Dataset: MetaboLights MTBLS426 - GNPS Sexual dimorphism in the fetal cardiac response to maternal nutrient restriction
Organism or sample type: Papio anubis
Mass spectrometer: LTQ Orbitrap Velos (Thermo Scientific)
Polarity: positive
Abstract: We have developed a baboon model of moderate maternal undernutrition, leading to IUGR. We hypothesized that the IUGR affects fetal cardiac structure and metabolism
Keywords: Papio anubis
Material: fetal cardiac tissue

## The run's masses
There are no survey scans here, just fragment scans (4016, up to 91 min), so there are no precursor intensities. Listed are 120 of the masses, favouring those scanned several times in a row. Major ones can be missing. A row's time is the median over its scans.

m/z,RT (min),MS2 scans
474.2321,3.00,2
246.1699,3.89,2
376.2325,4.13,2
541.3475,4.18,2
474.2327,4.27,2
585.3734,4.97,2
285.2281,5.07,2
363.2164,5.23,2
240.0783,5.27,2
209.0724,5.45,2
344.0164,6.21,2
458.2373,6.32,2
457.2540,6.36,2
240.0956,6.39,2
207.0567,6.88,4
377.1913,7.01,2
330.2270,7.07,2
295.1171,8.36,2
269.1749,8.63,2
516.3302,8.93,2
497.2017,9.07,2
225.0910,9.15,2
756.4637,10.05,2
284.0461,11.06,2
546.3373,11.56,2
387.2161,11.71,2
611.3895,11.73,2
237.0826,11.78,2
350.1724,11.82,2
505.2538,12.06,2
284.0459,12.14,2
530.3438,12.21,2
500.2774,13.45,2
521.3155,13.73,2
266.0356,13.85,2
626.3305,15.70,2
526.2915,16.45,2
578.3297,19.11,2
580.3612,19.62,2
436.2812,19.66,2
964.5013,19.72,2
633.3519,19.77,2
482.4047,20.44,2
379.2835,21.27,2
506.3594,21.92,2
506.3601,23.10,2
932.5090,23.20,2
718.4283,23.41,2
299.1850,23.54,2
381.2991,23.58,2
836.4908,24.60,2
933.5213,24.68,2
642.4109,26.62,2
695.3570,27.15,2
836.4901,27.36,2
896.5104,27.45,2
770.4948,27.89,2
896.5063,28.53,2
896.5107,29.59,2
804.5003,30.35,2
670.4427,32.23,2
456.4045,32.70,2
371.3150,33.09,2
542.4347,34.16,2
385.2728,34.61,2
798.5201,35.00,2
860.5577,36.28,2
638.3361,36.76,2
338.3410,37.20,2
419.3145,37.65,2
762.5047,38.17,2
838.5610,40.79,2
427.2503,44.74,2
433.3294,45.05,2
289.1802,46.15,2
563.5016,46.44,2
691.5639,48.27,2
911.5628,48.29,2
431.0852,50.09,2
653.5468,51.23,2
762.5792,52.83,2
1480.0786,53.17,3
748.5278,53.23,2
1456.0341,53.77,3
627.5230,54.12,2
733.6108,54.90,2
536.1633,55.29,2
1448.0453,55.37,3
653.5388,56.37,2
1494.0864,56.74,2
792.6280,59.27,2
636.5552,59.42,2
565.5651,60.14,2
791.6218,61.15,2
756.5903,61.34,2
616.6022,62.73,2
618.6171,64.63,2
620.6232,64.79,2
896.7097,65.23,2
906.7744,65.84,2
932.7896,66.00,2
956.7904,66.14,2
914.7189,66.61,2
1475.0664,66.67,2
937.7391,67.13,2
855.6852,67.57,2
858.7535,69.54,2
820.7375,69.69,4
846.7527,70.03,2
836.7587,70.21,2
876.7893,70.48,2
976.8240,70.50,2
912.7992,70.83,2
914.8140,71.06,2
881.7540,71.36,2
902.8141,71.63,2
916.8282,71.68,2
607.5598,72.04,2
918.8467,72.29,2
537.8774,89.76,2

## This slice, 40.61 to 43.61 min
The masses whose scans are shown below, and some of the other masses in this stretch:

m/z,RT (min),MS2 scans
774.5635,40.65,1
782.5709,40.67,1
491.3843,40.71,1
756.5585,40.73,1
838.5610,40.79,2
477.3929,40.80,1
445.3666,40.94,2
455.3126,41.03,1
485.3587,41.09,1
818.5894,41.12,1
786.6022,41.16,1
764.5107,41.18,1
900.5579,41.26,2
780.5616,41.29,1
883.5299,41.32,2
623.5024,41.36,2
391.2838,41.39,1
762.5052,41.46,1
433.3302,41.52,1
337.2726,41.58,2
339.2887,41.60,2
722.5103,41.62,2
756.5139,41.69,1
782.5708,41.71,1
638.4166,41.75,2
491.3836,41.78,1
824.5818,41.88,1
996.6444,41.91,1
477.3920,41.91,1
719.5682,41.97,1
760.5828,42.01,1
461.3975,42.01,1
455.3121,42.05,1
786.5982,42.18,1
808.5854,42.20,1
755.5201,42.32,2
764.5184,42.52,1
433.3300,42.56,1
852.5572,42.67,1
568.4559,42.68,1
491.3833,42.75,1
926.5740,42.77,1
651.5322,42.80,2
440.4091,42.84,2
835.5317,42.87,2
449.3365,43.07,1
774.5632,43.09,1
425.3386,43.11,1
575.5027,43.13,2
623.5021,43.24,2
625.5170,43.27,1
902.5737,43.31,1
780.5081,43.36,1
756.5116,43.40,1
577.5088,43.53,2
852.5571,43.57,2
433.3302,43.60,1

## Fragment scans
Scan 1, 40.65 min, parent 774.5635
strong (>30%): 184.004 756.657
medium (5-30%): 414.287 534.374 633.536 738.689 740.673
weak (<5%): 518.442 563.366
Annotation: Ion formula probably C42H81NO9P+.

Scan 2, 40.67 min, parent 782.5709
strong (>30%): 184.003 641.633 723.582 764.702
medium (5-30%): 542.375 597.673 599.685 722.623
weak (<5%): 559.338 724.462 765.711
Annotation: Ion formula probably C44H81NO8P+. A better scan would help confirm this. Some main peaks are unassigned, so the spectrum may be mixed.

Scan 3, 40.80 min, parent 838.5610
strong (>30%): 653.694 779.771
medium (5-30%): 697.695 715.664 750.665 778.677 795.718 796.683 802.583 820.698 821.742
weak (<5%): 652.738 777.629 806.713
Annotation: Ion formula probably C46H81NO10P+. This ion alone may not settle the call. Some main peaks are unassigned, so the spectrum may be mixed.

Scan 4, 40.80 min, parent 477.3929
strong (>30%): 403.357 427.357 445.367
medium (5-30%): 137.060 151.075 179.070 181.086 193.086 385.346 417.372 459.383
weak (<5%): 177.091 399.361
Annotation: Likely formula C30H52O4 ([M+H]+, ion C30H53O4+). Estimated probability 0.90.
Peak assignments: 459.383 C30H51O3+ (H2O lost); 445.367 C29H49O3+ (CH4O lost); 427.357 C29H47O2+; 417.372 C28H49O2+ (C2H4O2 lost); 403.357 C27H47O2+ (C3H6O2 lost); 399.361 C28H47O+ (C2H6O3 lost); 385.346 C27H45O+ (C3H8O3 lost); 193.086 C11H13O3+; 181.086 C10H13O3+; 179.070 C10H11O3+; 177.091 C11H13O2+; 151.075 C9H11O2+; 137.060 C8H9O2+
Chance of each structure for C30H52O4 [M+H]+: COC12OC(C)(CCCC(C)CCCC(C)CCCC(C)C)CCC1=C(C)C(=O)C1(C)OC12C (in silico) (0.08); CC(=O)C1(O)C(C)=C(C)C(=O)C12CCC(C)(CCCC(C)CCCCC(C)CCCC(C)C)O2 (in silico) (0.03); something else (0.89)

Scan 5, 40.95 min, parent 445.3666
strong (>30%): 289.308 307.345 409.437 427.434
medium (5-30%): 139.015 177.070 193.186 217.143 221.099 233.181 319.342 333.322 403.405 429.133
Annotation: Ion formula probably C29H49O3+. A better scan would help confirm this. Some main peaks are unassigned, so the spectrum may be mixed.

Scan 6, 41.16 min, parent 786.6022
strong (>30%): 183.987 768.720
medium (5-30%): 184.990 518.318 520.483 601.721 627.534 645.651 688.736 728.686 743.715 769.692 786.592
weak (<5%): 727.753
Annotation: Ion formula probably C44H85NO8P+. A better scan would help confirm this.

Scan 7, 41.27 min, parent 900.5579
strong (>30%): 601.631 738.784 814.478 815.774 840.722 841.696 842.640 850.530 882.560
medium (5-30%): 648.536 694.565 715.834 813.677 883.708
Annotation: Ion formula probably C47H83NO13P+. This ion alone may not settle the call.

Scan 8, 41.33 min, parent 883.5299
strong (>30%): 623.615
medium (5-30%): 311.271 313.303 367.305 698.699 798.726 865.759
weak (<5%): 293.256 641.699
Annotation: Probably PI 38:6, C47H79O13P, as [M+H]+. A better scan would help confirm this. Estimated probability 0.87.
Peak assignments: 311.271 C23H35+

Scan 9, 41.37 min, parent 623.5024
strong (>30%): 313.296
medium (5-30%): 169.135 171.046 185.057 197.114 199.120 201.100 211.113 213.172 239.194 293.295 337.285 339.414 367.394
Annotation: Ion formula C41H67O4+; adduct and structure open. A better scan would help confirm this. Some main peaks are unassigned, so the spectrum may be mixed.

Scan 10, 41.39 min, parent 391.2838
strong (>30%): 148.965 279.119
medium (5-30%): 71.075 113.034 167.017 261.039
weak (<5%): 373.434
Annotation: Ion formula probably C24H39O4+. A better scan would help confirm this. Some main peaks are unassigned, so the spectrum may be mixed.

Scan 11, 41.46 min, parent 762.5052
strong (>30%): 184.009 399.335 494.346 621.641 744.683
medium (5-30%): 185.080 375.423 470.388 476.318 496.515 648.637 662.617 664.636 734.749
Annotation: Ion formula probably C43H73NO8P+. Some main peaks are unassigned, so the spectrum may be mixed.

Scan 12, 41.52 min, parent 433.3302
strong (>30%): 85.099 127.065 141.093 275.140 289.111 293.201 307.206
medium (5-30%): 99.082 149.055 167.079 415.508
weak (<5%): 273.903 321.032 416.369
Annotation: Ion formula probably C27H45O4+. A better scan would help confirm this. Some main peaks are unassigned, so the spectrum may be mixed.

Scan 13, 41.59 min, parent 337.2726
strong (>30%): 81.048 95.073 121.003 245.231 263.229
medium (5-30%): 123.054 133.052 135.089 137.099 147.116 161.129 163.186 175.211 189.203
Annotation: Ion formula probably C21H37O3+. Some main peaks are unassigned, so the spectrum may be mixed.

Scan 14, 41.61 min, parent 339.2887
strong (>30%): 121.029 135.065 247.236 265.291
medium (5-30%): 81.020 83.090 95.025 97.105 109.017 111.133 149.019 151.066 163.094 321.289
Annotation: Ion formula C21H39O3+; adduct and structure open. A better scan would help confirm this. Some main peaks are unassigned, so the spectrum may be mixed.

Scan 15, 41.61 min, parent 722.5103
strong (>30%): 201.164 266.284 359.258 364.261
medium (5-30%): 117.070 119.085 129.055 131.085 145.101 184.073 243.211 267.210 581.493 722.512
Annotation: Ion formula C41H73NO7P+; adduct and structure open. Estimated probability 0.99. Likely class: Glycerophospholipids.
Peak assignments: 722.512 precursor; 581.493 C39H65O3+; 364.261 C18H39NO4P+; 359.258 C23H35O3+; 267.210 C20H27+; 266.284 C18H36N+; 243.211 C18H27+; 201.164 C15H21+; 184.073 C5H15NO4P+; 145.101 C11H13+; 131.085 C10H11+; 129.055 C6H9O3+; 119.085 C9H11+; 117.070 C9H9+

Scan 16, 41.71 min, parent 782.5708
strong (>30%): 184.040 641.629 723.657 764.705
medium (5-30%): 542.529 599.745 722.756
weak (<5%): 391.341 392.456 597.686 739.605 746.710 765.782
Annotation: Ion formula probably C44H81NO8P+. A better scan would help confirm this. Some main peaks are unassigned, so the spectrum may be mixed.

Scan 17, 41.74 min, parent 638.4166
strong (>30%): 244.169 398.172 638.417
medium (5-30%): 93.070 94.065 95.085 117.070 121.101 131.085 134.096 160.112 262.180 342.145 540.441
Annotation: Ranked ion formulas (unconfirmed): C35H61NO7P+ 0.46. Precursor loses H3PO4 to 540.441. Fragments with one fitting formula: 160.112 C11H14N+, 134.096 C9H12N+, 131.085 C10H11+, 121.101 C9H13+, 117.070 C9H9+, 95.085 C7H11+, 94.065 C6H8N+, 93.070 C7H9+.

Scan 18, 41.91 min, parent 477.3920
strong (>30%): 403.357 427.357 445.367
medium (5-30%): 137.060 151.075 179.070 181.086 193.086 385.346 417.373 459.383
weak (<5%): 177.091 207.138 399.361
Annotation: Likely formula C30H52O4 ([M+H]+, ion C30H53O4+). Estimated probability 0.89.
Peak assignments: 459.383 C30H51O3+ (H2O lost); 445.367 C29H49O3+ (CH4O lost); 427.357 C29H47O2+; 417.373 C28H49O2+ (C2H4O2 lost); 403.357 C27H47O2+ (C3H6O2 lost); 399.361 C28H47O+ (C2H6O3 lost); 385.346 C27H45O+ (C3H8O3 lost); 193.086 C11H13O3+; 181.086 C10H13O3+; 179.070 C10H11O3+; 177.091 C11H13O2+; 151.075 C9H11O2+; 137.060 C8H9O2+
Chance of each structure for C30H52O4 [M+H]+: COC12OC(C)(CCCC(C)CCCC(C)CCCC(C)C)CCC1=C(C)C(=O)C1(C)OC12C (in silico) (0.08); CC(=O)C1(O)C(C)=C(C)C(=O)C12CCC(C)(CCCC(C)CCCCC(C)CCCC(C)C)O2 (in silico) (0.03); something else (0.89)

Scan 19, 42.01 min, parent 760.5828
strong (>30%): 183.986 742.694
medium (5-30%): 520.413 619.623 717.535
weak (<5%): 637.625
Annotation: Ion formula probably C42H83NO8P+. A better scan would help confirm this.

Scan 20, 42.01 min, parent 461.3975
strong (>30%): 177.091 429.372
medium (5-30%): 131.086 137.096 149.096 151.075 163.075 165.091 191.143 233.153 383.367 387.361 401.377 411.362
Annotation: Likely formula C30H52O3 ([M+H]+, ion C30H53O3+). Estimated probability 0.93. Likely class: Prenol lipids.
Peak assignments: 429.372 C29H49O2+ (CH4O lost); 411.362 C29H47O+; 401.377 C28H49O+ (C2H4O2 lost); 387.361 C27H47O+ (C3H6O2 lost); 383.367 C28H47+ (C2H6O3 lost); 233.153 C15H21O2+; 191.143 C13H19O+; 177.091 C11H13O2+; 165.091 C10H13O2+; 163.075 C10H11O2+; 151.075 C9H11O2+; 149.096 C10H13O+; 137.096 C9H13O+; 131.086 C10H11+
Chance of each structure for C30H52O3 [M+H]+: COC12OC(C)(CCCC(C)CCCC(C)CCCC(C)C)CCC1=C(C)C(=O)C(C)=C2C (0.14); COC(C)(CCCC(C)CCCC(C)CCCC(C)C)CCC1=C(C)C(=O)C(C)=C(C)C1=O (0.08); C=C1C(C)=C(C)C2(C(C)=O)OC(C)(CCCC(C)CCCC(C)CCCC(C)C)CCC12O (0.03); COCc1c(C)c2c(c(C)c1O)CCC(C)(CCCC(C)CCCC(C)CCCC(C)C)O2 (0.03); something else (0.72)

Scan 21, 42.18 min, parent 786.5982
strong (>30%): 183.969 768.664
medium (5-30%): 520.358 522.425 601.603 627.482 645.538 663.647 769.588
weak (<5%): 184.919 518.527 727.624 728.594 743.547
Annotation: Ion formula probably C44H85NO8P+. Some main peaks are unassigned, so the spectrum may be mixed.

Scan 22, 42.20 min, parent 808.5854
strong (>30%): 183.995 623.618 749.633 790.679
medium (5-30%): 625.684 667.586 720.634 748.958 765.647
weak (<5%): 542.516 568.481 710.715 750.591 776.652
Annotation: Ion formula probably C44H84NNaO8P+. This ion alone may not settle the call. Some main peaks are unassigned, so the spectrum may be mixed.

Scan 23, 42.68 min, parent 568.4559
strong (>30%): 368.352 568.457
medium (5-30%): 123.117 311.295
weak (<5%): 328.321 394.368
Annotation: Likely formula C33H61NO6 ([M+H]+, ion C33H62NO6+). Estimated probability 0.83.
Peak assignments: 568.457 precursor; 394.368 C25H48NO2+; 368.352 C23H46NO2+; 311.295 C20H39O2+; 123.117 C9H15+
Chance of each structure for C33H61NO6 [M+H]+: CCCCCCCCCCCCCCCCCC(=O)OCCN1C(C)(C)CC(OC(=O)CCC(=O)O)CC1(C)C (in silico) (0.21); something else (0.79)

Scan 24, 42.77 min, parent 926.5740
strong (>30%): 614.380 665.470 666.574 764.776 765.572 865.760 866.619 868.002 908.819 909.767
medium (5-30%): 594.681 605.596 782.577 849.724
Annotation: Ion formula probably C49H85NO13P+.

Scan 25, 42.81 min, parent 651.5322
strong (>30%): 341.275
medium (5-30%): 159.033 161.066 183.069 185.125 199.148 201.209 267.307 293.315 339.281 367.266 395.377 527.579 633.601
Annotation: Ion formula C43H71O4+; adduct and structure open. A better scan would help confirm this. Some main peaks are unassigned, so the spectrum may be mixed.

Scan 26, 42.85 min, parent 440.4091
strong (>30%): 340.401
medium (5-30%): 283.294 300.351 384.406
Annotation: Ion formula C27H54NO3+; adduct and structure open. A better scan would help confirm this. Some main peaks are unassigned, so the spectrum may be mixed.

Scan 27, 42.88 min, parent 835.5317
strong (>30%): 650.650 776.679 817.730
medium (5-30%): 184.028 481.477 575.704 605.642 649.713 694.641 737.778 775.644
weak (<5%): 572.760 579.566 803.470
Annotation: Ion formula probably C48H76NaO10+. Some main peaks are unassigned, so the spectrum may be mixed.

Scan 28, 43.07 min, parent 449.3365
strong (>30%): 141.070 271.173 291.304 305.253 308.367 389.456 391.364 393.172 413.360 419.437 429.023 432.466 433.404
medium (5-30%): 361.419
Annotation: Ion formula probably C26H45N2O4+. Some main peaks are unassigned, so the spectrum may be mixed.

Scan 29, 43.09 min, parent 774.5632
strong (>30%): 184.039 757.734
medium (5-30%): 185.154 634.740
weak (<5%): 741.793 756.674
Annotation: Ion formula probably C42H81NO9P+. Estimated probability 0.88.
Peak assignments: 185.154 C11H21O2+; 184.039 C11H6NO2+

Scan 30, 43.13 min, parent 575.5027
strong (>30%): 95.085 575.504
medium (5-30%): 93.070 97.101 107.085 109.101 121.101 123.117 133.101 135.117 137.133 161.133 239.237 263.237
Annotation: Likely formula C37H68O5 ([M+H-H2O]+, ion C37H67O4+). Estimated probability 0.95. Likely class: Glycerolipids.
Peak assignments: 575.504 precursor; 263.237 C18H31O+; 239.237 C16H31O+; 161.133 C12H17+; 137.133 C10H17+; 135.117 C10H15+; 133.101 C10H13+; 123.117 C9H15+; 121.101 C9H13+; 109.101 C8H13+; 107.085 C8H11+; 97.101 C7H13+; 95.085 C7H11+; 93.070 C7H9+

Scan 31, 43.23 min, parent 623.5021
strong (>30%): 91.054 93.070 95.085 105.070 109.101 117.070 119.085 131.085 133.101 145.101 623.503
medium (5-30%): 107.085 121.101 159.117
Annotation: Likely formula C41H68O5 ([M+H-H2O]+, ion C41H67O4+). Estimated probability 0.96. Likely class: Glycerolipids.
Peak assignments: 623.503 precursor; 159.117 C12H15+; 145.101 C11H13+; 133.101 C10H13+; 131.085 C10H11+; 121.101 C9H13+; 119.085 C9H11+; 117.070 C9H9+; 109.101 C8H13+; 107.085 C8H11+; 105.070 C8H9+; 95.085 C7H11+; 93.070 C7H9+; 91.054 C7H7+

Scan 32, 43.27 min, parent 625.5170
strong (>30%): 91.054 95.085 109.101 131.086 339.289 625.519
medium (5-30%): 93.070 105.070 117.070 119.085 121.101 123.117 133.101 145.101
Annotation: Likely formula C41H70O5 ([M+H-H2O]+, ion C41H69O4+). Estimated probability 0.98. Likely class: Glycerolipids.
Peak assignments: 625.519 precursor; 339.289 C21H39O3+; 145.101 C11H13+; 133.101 C10H13+; 131.086 C10H11+; 123.117 C9H15+; 121.101 C9H13+; 119.085 C9H11+; 117.070 C9H9+; 109.101 C8H13+; 105.070 C8H9+; 95.085 C7H11+; 93.070 C7H9+; 91.054 C7H7+

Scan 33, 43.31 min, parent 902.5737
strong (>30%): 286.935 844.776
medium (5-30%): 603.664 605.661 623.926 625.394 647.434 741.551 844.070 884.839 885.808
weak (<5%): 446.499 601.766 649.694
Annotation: Ion formula probably C47H85NO13P+. This ion alone may not settle the call. Some main peaks are unassigned, so the spectrum may be mixed.

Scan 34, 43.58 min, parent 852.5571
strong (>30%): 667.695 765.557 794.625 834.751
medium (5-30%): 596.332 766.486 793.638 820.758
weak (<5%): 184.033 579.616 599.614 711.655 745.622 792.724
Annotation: Ion formula probably C43H83NO13P+. Some main peaks are unassigned, so the spectrum may be mixed.

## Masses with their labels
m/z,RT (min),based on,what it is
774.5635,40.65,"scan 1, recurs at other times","tentatively C42H81NO9P+ (perhaps background, or a peak's tail)"
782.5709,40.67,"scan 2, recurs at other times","tentatively C44H81NO8P+ (the spectrum may be mixed) (perhaps background, or a peak's tail)"
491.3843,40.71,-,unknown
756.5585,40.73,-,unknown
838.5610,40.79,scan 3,tentatively C46H81NO10P+ (the spectrum may be mixed)
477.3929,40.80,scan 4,probably C30H52O4 [M+H]+
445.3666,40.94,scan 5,tentatively C29H49O3+ (the spectrum may be mixed)
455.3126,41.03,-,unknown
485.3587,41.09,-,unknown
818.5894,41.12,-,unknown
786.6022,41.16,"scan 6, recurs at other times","tentatively C44H85NO8P+ (perhaps background, or a peak's tail)"
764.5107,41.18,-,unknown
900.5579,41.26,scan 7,tentatively C47H83NO13P+
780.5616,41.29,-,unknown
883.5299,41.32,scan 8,"likely PI 38:6, C47H79O13P [M+H]+"
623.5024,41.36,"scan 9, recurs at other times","probably C41H67O4+ (the spectrum may be mixed) (perhaps background, or a peak's tail)"
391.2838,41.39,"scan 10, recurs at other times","tentatively C24H39O4+ (the spectrum may be mixed) (perhaps background, or a peak's tail)"
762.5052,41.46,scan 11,tentatively C43H73NO8P+ (the spectrum may be mixed)
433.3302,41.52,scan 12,tentatively C27H45O4+ (the spectrum may be mixed)
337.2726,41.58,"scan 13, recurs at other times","tentatively C21H37O3+ (the spectrum may be mixed) (perhaps background, or a peak's tail)"
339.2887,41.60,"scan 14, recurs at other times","probably C21H39O3+ (the spectrum may be mixed) (perhaps background, or a peak's tail)"
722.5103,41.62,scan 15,C41H73NO7P+
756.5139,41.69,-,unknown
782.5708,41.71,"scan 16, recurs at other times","tentatively C44H81NO8P+ (the spectrum may be mixed) (perhaps background, or a peak's tail)"
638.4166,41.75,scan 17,unknown
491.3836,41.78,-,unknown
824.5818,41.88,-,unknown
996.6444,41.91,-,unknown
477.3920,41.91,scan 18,probably C30H52O4 [M+H]+
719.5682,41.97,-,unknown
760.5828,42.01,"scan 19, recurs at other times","tentatively C42H83NO8P+ (perhaps background, or a peak's tail)"
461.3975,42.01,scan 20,probably C30H52O3 [M+H]+
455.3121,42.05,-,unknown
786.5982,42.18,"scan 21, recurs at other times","tentatively C44H85NO8P+ (the spectrum may be mixed) (perhaps background, or a peak's tail)"
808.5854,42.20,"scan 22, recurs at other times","tentatively C44H84NNaO8P+ (the spectrum may be mixed) (perhaps background, or a peak's tail)"
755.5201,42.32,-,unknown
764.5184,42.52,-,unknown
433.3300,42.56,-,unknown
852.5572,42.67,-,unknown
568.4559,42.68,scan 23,probably C33H61NO6 [M+H]+
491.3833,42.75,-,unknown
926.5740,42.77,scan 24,tentatively C49H85NO13P+
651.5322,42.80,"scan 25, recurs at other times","probably C43H71O4+ (the spectrum may be mixed) (perhaps background, or a peak's tail)"
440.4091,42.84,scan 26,probably C27H54NO3+ (the spectrum may be mixed)
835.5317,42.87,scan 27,tentatively C48H76NaO10+ (the spectrum may be mixed)
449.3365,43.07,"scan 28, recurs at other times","tentatively C26H45N2O4+ (the spectrum may be mixed) (perhaps background, or a peak's tail)"
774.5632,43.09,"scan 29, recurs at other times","tentatively C42H81NO9P+ (perhaps background, or a peak's tail)"
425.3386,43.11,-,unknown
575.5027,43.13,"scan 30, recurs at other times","probably C37H68O5 [M+H-H2O]+ (perhaps background, or a peak's tail)"
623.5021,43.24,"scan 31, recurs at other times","probably C41H68O5 [M+H-H2O]+ (perhaps background, or a peak's tail)"
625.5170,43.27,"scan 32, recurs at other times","probably C41H70O5 [M+H-H2O]+ (perhaps background, or a peak's tail)"
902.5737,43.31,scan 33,tentatively C47H85NO13P+ (the spectrum may be mixed)
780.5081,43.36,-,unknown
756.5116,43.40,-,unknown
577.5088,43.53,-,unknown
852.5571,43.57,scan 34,tentatively C43H83NO13P+ (the spectrum may be mixed)
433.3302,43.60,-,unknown